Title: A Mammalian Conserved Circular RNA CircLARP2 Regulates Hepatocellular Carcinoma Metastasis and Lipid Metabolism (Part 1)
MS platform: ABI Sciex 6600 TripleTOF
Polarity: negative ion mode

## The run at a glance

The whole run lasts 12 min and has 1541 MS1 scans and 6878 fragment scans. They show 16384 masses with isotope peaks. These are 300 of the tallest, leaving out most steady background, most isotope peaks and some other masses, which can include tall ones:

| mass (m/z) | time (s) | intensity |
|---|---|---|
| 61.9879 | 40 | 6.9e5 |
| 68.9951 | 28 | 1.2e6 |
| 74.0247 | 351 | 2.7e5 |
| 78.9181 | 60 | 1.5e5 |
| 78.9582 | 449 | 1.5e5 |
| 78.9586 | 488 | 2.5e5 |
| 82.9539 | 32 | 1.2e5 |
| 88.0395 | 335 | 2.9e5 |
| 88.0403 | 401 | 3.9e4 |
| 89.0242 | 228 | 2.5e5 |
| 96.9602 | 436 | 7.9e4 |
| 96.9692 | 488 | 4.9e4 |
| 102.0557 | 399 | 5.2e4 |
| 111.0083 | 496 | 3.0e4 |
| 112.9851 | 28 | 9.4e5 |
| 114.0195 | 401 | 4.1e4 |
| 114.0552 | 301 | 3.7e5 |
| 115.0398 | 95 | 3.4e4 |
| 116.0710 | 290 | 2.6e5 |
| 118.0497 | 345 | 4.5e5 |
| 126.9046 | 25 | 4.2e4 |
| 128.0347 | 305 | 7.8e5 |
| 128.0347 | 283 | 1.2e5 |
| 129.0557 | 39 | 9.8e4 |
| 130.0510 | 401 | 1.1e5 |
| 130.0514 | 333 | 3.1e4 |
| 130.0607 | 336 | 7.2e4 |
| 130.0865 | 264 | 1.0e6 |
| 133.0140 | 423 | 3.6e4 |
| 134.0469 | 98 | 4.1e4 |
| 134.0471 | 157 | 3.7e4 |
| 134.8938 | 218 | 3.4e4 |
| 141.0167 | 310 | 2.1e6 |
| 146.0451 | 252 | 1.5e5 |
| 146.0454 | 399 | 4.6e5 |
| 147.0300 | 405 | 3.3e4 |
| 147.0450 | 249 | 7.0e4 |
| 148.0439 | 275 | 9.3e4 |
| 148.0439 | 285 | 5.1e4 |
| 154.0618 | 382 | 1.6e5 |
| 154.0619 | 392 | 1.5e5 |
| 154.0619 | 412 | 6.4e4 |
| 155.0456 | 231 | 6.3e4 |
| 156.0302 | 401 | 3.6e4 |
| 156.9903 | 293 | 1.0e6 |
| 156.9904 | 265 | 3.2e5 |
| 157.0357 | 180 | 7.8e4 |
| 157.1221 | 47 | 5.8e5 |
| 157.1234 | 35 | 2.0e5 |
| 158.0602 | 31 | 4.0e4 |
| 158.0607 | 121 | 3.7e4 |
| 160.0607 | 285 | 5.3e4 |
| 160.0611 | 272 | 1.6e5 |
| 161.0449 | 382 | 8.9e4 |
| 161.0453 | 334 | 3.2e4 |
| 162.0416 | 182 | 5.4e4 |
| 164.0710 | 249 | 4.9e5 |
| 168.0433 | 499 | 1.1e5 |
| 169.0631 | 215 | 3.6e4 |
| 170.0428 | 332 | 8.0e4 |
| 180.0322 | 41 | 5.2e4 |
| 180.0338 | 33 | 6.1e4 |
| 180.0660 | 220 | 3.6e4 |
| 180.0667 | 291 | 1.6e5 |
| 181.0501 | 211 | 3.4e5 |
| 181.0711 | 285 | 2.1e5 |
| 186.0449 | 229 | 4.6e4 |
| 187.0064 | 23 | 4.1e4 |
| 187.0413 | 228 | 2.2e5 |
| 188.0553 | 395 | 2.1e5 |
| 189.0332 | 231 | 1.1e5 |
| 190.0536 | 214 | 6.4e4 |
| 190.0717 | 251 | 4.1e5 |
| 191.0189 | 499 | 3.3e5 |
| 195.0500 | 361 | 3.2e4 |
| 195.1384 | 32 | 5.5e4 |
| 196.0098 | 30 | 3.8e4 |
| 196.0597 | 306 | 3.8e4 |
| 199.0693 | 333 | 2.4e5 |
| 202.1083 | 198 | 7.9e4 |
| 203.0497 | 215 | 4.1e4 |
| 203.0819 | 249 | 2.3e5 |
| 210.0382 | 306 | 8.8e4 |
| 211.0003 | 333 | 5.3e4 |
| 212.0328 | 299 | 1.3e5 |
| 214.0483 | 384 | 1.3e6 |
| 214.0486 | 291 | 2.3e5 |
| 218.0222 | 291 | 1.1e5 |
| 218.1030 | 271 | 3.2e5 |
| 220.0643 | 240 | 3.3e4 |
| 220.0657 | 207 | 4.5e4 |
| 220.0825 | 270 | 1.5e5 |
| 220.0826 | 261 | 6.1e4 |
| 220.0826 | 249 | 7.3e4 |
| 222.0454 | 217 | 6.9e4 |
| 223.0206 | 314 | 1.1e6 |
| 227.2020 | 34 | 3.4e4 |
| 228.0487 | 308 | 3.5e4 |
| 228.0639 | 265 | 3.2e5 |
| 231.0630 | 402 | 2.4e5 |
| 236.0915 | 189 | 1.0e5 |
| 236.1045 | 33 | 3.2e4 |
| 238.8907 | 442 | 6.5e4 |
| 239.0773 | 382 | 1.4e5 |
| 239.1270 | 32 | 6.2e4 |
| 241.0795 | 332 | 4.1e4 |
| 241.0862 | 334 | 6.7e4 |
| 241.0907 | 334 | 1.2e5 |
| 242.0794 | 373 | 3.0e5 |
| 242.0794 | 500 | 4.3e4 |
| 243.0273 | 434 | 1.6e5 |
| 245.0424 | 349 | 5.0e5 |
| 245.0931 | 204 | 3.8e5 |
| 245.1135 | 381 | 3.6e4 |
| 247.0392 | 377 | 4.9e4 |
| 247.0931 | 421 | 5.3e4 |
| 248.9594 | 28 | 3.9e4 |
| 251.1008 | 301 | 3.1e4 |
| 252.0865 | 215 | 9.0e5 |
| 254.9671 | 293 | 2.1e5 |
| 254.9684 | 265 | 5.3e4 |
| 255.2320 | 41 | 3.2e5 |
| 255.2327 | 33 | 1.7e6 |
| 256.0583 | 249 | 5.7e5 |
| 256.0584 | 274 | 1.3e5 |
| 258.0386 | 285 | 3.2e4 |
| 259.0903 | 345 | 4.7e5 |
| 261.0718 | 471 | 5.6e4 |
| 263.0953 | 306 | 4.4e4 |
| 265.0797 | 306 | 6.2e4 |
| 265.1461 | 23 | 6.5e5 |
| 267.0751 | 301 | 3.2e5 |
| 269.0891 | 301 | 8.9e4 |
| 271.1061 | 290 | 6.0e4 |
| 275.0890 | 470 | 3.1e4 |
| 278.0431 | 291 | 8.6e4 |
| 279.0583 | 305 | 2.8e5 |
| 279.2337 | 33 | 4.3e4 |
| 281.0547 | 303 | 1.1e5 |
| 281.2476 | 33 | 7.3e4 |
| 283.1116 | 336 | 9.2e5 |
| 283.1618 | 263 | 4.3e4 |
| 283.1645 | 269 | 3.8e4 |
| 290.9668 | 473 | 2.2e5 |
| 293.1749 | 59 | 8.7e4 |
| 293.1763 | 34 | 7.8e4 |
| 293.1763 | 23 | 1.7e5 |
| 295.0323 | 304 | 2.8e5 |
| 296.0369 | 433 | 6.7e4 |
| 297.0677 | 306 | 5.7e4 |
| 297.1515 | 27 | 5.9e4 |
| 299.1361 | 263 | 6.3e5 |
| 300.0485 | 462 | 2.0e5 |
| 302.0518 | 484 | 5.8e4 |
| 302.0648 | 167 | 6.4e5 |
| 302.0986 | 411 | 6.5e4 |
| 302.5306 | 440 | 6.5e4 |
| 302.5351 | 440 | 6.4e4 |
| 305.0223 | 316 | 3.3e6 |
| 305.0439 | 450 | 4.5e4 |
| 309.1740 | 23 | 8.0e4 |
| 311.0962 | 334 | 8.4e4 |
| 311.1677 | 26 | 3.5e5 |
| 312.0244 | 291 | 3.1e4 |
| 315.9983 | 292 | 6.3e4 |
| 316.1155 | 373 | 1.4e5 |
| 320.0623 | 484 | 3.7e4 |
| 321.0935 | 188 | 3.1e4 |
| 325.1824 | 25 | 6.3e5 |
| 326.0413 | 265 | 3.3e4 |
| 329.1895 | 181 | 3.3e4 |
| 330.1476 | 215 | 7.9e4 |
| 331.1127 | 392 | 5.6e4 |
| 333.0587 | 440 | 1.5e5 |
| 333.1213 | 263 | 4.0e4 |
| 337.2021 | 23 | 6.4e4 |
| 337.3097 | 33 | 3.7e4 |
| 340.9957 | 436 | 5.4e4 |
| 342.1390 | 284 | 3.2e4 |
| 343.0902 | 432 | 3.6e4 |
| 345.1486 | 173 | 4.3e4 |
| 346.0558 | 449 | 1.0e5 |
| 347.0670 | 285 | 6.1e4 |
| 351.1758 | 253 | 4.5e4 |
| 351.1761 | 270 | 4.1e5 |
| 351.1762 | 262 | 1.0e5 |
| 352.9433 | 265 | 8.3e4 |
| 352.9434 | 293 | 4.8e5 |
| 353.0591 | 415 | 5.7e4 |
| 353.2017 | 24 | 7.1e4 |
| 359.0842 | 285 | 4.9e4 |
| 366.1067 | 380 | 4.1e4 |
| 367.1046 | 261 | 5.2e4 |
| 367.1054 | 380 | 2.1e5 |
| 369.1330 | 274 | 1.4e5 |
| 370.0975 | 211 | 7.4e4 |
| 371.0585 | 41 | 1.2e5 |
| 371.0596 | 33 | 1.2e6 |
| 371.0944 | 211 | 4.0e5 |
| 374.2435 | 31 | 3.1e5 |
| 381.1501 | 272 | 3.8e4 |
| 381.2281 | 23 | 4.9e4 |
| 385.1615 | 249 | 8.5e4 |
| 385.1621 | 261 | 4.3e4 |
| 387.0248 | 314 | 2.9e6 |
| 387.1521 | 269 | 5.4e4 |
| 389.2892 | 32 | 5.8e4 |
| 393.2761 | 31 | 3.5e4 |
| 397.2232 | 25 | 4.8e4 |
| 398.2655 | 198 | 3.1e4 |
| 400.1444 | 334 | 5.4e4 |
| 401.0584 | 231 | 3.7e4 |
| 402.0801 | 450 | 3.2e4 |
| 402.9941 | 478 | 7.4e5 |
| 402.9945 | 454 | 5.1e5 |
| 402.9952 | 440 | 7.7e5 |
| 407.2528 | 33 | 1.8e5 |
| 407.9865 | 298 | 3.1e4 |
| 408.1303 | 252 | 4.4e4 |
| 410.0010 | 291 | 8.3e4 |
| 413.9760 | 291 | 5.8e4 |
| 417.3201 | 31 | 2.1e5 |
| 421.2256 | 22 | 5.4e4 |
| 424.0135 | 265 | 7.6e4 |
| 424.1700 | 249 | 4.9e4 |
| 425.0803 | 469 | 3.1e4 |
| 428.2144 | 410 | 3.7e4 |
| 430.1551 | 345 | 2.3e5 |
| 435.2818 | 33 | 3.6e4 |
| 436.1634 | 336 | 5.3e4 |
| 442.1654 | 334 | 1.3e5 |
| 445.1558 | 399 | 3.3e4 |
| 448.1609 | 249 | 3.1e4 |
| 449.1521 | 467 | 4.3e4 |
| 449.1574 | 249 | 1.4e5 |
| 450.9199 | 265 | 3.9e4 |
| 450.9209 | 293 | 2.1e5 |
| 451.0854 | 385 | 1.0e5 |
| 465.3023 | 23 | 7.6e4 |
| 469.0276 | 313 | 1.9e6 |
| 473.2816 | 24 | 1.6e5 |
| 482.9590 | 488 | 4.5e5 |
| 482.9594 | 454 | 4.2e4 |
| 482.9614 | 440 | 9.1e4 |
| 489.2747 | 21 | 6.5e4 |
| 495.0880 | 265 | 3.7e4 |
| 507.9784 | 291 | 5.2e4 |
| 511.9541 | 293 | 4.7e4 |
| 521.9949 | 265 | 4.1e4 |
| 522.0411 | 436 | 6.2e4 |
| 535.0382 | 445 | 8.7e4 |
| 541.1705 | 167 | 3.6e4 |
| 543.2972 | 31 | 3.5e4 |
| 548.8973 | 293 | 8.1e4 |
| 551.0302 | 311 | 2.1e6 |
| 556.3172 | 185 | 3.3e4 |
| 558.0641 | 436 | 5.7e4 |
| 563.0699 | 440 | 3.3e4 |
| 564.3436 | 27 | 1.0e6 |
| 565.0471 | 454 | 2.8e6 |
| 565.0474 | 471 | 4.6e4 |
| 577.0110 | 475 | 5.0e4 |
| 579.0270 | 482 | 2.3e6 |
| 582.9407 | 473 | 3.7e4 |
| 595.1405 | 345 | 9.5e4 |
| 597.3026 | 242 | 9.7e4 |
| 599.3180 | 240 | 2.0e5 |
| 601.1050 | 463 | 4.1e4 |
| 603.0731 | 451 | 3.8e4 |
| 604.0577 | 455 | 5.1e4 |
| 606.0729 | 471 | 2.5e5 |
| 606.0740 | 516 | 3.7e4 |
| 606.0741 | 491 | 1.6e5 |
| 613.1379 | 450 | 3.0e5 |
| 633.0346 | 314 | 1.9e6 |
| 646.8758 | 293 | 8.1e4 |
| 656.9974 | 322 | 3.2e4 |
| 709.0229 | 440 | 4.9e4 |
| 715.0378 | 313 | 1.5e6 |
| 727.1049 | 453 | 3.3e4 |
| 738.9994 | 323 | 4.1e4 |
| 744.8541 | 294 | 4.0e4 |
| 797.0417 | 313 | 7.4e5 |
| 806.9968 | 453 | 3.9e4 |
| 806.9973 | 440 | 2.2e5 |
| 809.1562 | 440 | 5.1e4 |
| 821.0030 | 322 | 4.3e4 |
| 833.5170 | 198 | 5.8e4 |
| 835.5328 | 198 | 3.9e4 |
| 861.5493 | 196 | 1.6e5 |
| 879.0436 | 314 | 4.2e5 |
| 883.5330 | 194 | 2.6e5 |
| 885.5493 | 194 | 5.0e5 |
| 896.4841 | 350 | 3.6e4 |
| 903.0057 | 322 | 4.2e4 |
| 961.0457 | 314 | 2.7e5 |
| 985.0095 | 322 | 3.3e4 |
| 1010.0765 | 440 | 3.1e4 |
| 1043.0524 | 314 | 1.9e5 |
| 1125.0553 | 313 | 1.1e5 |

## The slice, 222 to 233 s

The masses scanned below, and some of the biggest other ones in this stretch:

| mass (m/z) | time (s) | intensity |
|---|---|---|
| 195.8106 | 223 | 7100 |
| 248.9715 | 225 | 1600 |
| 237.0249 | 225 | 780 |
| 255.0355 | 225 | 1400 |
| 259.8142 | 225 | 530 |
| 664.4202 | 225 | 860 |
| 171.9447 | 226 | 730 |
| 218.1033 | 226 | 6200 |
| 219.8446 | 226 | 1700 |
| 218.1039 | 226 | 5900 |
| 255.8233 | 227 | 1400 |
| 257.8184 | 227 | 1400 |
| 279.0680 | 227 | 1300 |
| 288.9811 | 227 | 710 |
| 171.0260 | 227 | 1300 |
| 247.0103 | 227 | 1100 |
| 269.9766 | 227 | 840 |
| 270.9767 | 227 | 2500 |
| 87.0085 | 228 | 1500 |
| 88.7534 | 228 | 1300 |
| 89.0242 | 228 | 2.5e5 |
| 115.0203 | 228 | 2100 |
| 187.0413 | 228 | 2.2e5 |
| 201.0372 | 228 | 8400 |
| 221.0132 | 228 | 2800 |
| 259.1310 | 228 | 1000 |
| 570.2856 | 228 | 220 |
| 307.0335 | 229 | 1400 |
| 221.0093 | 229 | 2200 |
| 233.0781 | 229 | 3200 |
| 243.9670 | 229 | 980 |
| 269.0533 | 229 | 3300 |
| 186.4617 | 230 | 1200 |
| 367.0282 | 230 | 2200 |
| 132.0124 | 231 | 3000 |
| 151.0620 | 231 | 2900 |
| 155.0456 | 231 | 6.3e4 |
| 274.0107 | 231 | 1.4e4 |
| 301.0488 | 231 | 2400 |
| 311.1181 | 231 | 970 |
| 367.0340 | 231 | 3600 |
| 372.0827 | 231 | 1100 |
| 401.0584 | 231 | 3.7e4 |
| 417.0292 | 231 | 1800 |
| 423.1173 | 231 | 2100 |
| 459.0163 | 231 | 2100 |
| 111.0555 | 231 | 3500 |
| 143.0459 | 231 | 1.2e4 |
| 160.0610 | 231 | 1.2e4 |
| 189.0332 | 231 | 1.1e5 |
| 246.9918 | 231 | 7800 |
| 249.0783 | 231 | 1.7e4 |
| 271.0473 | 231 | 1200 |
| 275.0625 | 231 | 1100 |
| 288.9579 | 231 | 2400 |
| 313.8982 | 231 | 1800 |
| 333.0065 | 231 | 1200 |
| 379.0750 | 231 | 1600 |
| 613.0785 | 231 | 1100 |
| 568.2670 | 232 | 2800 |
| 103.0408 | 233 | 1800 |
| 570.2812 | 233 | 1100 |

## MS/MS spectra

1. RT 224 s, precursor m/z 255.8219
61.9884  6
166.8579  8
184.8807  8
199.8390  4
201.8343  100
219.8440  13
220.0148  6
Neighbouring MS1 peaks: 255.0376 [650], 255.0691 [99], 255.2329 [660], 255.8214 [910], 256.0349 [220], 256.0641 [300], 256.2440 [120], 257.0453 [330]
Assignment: Reads as inorganic or metal-containing ion. Confidence 0.80. The spectrum may be mixed.

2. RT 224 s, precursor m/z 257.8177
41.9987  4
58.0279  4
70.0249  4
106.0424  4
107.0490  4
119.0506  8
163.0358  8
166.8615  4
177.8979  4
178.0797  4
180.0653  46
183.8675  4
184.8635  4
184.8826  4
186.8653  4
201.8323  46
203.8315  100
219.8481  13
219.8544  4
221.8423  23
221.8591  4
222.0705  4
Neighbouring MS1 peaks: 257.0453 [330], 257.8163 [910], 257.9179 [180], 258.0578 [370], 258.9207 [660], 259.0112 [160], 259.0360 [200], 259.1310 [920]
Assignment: Reads as inorganic or metal-containing ion. This scan alone may not settle the call. Confidence 0.77.

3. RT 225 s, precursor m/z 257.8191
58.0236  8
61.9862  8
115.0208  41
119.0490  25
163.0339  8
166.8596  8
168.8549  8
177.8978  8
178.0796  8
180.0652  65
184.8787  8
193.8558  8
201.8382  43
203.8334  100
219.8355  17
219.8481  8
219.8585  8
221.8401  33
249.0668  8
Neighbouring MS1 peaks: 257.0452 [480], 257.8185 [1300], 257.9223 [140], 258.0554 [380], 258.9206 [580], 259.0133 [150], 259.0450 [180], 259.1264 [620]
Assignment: Reads as inorganic or metal-containing ion. This scan alone may not settle the call. Confidence 0.78.

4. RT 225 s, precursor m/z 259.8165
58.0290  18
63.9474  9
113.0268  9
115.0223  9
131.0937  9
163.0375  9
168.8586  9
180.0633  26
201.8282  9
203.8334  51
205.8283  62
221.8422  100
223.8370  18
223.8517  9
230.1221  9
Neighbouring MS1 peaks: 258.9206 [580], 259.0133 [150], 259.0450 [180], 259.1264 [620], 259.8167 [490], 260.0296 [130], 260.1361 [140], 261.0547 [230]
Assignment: Reads as inorganic or metal-containing ion. Confidence 0.65. The spectrum may be mixed.

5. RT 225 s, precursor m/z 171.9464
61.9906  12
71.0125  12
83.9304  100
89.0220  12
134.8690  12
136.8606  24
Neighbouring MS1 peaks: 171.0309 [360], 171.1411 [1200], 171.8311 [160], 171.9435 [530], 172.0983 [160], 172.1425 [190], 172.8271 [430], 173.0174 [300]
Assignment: Reads as inorganic or metal-containing ion. Confidence 0.80. The spectrum may be mixed.

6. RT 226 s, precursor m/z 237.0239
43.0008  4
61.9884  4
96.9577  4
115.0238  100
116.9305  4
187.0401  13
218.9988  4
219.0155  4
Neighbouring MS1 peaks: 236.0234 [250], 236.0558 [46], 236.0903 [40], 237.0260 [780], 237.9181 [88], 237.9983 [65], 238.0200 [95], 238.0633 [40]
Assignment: Candidate ion formulas, none certain: C11H9O4S-, score 0.45. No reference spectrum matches.

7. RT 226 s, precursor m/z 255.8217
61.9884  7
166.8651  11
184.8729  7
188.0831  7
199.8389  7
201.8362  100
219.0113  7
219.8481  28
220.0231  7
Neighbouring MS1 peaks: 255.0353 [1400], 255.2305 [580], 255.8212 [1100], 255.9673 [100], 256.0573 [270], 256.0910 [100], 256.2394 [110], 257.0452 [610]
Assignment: Reads as inorganic or metal-containing ion. Confidence 0.80. The spectrum may be mixed.

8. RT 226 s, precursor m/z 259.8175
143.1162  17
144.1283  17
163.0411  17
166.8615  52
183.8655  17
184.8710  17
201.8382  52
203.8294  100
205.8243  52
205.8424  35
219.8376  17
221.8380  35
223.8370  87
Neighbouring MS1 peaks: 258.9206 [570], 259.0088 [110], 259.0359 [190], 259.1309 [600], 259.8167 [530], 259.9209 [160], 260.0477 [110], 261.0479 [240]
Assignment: Reads as inorganic or metal-containing ion. Confidence 0.65. The spectrum may be mixed.

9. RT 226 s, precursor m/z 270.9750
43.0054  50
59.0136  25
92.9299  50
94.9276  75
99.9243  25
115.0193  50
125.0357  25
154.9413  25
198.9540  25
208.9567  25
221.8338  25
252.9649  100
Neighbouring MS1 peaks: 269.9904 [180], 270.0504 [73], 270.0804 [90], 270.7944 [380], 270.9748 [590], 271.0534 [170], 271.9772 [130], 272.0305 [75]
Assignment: Reads as inorganic or metal-containing ion. Confidence 0.65. The spectrum may be mixed.

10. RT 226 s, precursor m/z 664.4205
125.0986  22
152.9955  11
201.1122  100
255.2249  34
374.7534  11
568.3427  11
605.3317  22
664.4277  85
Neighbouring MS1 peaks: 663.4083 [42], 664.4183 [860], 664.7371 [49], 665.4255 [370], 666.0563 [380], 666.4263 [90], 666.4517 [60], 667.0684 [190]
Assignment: Candidate ion formulas, none certain: C33H63NO10P-, score 0.53. The first would be C33H64NO10P as [M-H]-. Assuming C33H63NO10P-: fragments: 568.3427 C30H51NO7P-, 201.1122 C10H17O4-, 152.9955 C3H6O5P-, 125.0986 C8H13O-. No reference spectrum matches.

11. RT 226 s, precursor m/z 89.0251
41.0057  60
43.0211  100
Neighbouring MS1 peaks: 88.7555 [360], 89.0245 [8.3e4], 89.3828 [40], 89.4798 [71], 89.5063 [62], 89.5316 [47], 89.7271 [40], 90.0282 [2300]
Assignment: Ion formula C3H5O3-; adduct and structure open. This scan alone may not settle the call.

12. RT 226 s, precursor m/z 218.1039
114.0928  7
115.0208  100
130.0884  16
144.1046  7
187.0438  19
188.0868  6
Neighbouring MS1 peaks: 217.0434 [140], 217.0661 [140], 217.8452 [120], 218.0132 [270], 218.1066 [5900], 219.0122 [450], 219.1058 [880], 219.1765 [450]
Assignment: C9H16NO5-; most likely C9H17NO5 as [M-H]-. No structure assigned. Some main peaks are unassigned, so the spectrum may be mixed.

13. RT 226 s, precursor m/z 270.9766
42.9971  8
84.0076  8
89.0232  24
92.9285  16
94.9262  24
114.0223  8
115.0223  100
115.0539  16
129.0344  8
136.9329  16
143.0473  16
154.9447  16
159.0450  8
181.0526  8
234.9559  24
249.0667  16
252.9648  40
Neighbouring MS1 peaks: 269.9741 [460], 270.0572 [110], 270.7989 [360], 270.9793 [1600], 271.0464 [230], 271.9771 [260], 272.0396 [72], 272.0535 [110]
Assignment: Neutral losses: H2O to 252.9648, 2 H2O to 234.9559. Small ions: 89.0232 C3H5O3-, 84.0076 C3H2NO2-. Often a marker: 89.0232 (lactate); isomers are possible. No formula scored well. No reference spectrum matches.

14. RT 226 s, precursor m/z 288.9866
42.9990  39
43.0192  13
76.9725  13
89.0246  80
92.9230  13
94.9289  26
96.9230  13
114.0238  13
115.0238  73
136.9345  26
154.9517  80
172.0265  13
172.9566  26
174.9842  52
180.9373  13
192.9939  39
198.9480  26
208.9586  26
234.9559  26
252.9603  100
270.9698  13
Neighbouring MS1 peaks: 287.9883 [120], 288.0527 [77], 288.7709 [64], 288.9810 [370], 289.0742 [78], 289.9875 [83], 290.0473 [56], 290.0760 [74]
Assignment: Reads as inorganic or metal-containing ion. Confidence 0.80.

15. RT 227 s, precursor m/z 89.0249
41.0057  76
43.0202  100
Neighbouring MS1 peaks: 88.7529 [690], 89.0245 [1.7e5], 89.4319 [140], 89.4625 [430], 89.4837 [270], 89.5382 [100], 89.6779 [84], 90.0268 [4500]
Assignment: Ion formula C3H5O3-; adduct and structure open. Confidence 1.00.
Peak assignments:
  m/z 43.0202 C2H3O- (CH2O2 lost)

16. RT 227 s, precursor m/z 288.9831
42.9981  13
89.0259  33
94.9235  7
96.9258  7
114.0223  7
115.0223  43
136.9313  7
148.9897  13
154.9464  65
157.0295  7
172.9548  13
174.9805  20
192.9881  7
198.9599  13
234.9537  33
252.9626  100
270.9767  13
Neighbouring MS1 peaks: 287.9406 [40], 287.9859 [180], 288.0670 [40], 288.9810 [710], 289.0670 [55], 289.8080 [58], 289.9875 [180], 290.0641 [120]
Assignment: Reads as inorganic or metal-containing ion. Confidence 0.65.

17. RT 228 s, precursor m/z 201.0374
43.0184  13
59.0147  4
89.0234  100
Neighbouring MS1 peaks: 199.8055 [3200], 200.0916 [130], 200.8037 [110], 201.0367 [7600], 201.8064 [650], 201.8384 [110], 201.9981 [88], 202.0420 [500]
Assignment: Small ions: 89.0234 C3H5O3-, 43.0184 C2H3O-. Often a marker: 89.0234 (lactate); isomers are possible. No formula scored well. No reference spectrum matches.

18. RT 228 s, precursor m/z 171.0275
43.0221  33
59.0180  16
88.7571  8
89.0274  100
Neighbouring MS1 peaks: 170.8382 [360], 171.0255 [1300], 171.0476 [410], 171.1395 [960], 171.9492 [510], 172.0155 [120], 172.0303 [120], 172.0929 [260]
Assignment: Ion formula C5H8NaO5-; adduct and structure open. This ion alone may not settle the call. Some main peaks are unassigned, so the spectrum may be mixed. The spectrum may be mixed.

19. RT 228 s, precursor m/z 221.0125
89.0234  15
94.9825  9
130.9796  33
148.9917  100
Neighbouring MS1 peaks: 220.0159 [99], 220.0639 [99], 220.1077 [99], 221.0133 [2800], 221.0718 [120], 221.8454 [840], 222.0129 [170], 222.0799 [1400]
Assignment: Reads as metal adduct ion. Confidence 0.58.

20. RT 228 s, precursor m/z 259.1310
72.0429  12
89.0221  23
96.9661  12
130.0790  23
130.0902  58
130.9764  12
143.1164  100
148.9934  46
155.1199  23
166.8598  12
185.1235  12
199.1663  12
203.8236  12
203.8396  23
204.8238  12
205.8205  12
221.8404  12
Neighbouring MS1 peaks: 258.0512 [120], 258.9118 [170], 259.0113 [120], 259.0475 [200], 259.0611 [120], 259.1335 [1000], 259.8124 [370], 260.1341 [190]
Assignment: Ion formula C11H19N2O5-; adduct and structure open. This scan alone may not settle the call. Some main peaks are unassigned, so the spectrum may be mixed. The spectrum may be mixed.

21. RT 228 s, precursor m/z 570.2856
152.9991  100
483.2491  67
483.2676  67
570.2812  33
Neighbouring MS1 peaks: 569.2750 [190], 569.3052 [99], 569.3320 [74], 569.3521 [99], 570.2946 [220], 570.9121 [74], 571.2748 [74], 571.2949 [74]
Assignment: Likely the lipid LPS 22:5 (C28H46NO9P, [M-H]-). Confidence 0.79.
Peak assignments:
  m/z 570.2812 C28H45NO9P- precursor
  m/z 483.2491 C25H40O7P- (C3H5NO2 lost)

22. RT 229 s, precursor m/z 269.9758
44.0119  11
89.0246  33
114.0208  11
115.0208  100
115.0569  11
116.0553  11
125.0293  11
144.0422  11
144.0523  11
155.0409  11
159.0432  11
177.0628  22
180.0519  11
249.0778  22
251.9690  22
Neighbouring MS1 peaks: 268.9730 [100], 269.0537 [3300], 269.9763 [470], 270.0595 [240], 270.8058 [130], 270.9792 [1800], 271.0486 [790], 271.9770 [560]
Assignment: No formula scored well. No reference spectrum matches.

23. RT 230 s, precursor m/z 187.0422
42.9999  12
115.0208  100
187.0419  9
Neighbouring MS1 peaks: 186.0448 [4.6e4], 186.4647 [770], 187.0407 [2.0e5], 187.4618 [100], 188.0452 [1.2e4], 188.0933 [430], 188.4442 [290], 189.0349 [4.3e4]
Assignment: Ion formula probably C11H7O3-. Possibly formed in the source. Some main peaks are unassigned, so the spectrum may be mixed.

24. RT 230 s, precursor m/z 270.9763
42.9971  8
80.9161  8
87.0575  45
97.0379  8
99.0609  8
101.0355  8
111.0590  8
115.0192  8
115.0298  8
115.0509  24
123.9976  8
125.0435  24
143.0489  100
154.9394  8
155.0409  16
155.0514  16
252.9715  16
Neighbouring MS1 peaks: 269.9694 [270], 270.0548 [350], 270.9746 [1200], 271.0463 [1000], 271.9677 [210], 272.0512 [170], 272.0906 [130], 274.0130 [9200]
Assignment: Candidate ion formulas, none certain: C10H8ClN2OS2-, score 0.10. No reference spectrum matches. The spectrum may be mixed.

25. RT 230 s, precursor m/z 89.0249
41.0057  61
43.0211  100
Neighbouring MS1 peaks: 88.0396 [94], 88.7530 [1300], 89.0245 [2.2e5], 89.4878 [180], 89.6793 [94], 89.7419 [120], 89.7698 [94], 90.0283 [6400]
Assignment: Ion formula C3H5O3-; adduct and structure open. This scan alone may not settle the call.

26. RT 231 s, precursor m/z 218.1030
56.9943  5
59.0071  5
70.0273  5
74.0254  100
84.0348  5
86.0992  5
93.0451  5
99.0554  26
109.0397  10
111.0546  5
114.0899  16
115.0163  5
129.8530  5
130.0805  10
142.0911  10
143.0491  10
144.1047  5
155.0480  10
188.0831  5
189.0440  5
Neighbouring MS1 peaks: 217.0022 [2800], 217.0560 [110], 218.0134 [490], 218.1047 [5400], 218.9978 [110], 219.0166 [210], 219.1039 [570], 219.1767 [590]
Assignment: Ion formula probably C9H16NO5-. This scan alone may not settle the call. Confidence 0.88.
Peak assignments:
  m/z 74.0254 C2H4NO2-

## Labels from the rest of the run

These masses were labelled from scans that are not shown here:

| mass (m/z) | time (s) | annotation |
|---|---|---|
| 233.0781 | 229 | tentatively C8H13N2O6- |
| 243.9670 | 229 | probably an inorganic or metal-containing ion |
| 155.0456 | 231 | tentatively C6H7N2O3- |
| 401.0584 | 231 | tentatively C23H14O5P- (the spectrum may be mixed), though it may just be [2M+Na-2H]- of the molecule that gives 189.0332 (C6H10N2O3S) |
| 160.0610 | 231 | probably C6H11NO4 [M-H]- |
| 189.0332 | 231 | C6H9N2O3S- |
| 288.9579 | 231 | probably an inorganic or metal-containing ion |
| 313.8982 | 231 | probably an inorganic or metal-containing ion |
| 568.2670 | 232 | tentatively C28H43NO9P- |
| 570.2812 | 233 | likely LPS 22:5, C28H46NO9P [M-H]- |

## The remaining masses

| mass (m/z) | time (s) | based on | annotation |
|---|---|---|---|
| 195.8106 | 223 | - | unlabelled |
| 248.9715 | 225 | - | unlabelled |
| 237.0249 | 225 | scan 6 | unlabelled |
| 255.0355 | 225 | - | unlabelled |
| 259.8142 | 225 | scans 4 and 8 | probably an inorganic or metal-containing ion |
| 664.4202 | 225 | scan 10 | unlabelled |
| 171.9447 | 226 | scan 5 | probably an inorganic or metal-containing ion |
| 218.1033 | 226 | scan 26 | tentatively C9H16NO5- |
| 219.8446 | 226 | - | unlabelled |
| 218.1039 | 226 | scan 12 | probably C9H17NO5 [M-H]- (the spectrum may be mixed) |
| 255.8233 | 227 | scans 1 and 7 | probably an inorganic or metal-containing ion |
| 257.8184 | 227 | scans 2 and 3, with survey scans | probably an isotope peak of 255.8233 |
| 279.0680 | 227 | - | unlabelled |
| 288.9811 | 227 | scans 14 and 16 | probably an inorganic or metal-containing ion |
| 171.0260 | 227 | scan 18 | probably C5H8NaO5- (the spectrum may be mixed) |
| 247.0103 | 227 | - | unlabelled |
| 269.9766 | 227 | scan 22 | unlabelled |
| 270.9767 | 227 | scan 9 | probably an inorganic or metal-containing ion |
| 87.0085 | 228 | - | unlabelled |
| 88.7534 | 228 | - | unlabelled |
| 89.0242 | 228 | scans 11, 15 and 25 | probably C3H5O3- |
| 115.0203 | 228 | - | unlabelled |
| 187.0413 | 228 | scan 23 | tentatively C11H7O3- (the spectrum may be mixed) |
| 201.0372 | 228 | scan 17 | unlabelled |
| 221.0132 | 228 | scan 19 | probably a metal adduct ion |
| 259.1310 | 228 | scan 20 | probably C11H19N2O5- (the spectrum may be mixed) |
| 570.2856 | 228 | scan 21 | likely LPS 22:5, C28H46NO9P [M-H]- |
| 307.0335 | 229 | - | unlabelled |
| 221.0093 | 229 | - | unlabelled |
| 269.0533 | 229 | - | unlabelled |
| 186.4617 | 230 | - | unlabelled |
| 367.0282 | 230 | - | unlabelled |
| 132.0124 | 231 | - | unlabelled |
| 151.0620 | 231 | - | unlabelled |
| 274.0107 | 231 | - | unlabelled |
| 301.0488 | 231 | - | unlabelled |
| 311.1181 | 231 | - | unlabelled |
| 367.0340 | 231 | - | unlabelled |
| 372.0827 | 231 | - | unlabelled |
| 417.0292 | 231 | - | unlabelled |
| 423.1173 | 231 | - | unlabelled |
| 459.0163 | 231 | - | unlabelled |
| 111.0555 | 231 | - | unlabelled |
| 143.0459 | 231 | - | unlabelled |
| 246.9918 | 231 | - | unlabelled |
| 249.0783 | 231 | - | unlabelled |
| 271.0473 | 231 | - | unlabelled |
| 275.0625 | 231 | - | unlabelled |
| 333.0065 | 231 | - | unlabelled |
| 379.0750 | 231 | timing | probably [2M-H]- of the molecule that gives 189.0332 (C6H10N2O3S) |
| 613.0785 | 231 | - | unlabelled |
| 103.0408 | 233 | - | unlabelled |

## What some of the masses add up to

- At 231 s, 2 masses probably come from one molecule, C6H10N2O3S: 189.0332 [M-H]- and 379.0750 [2M-H]-.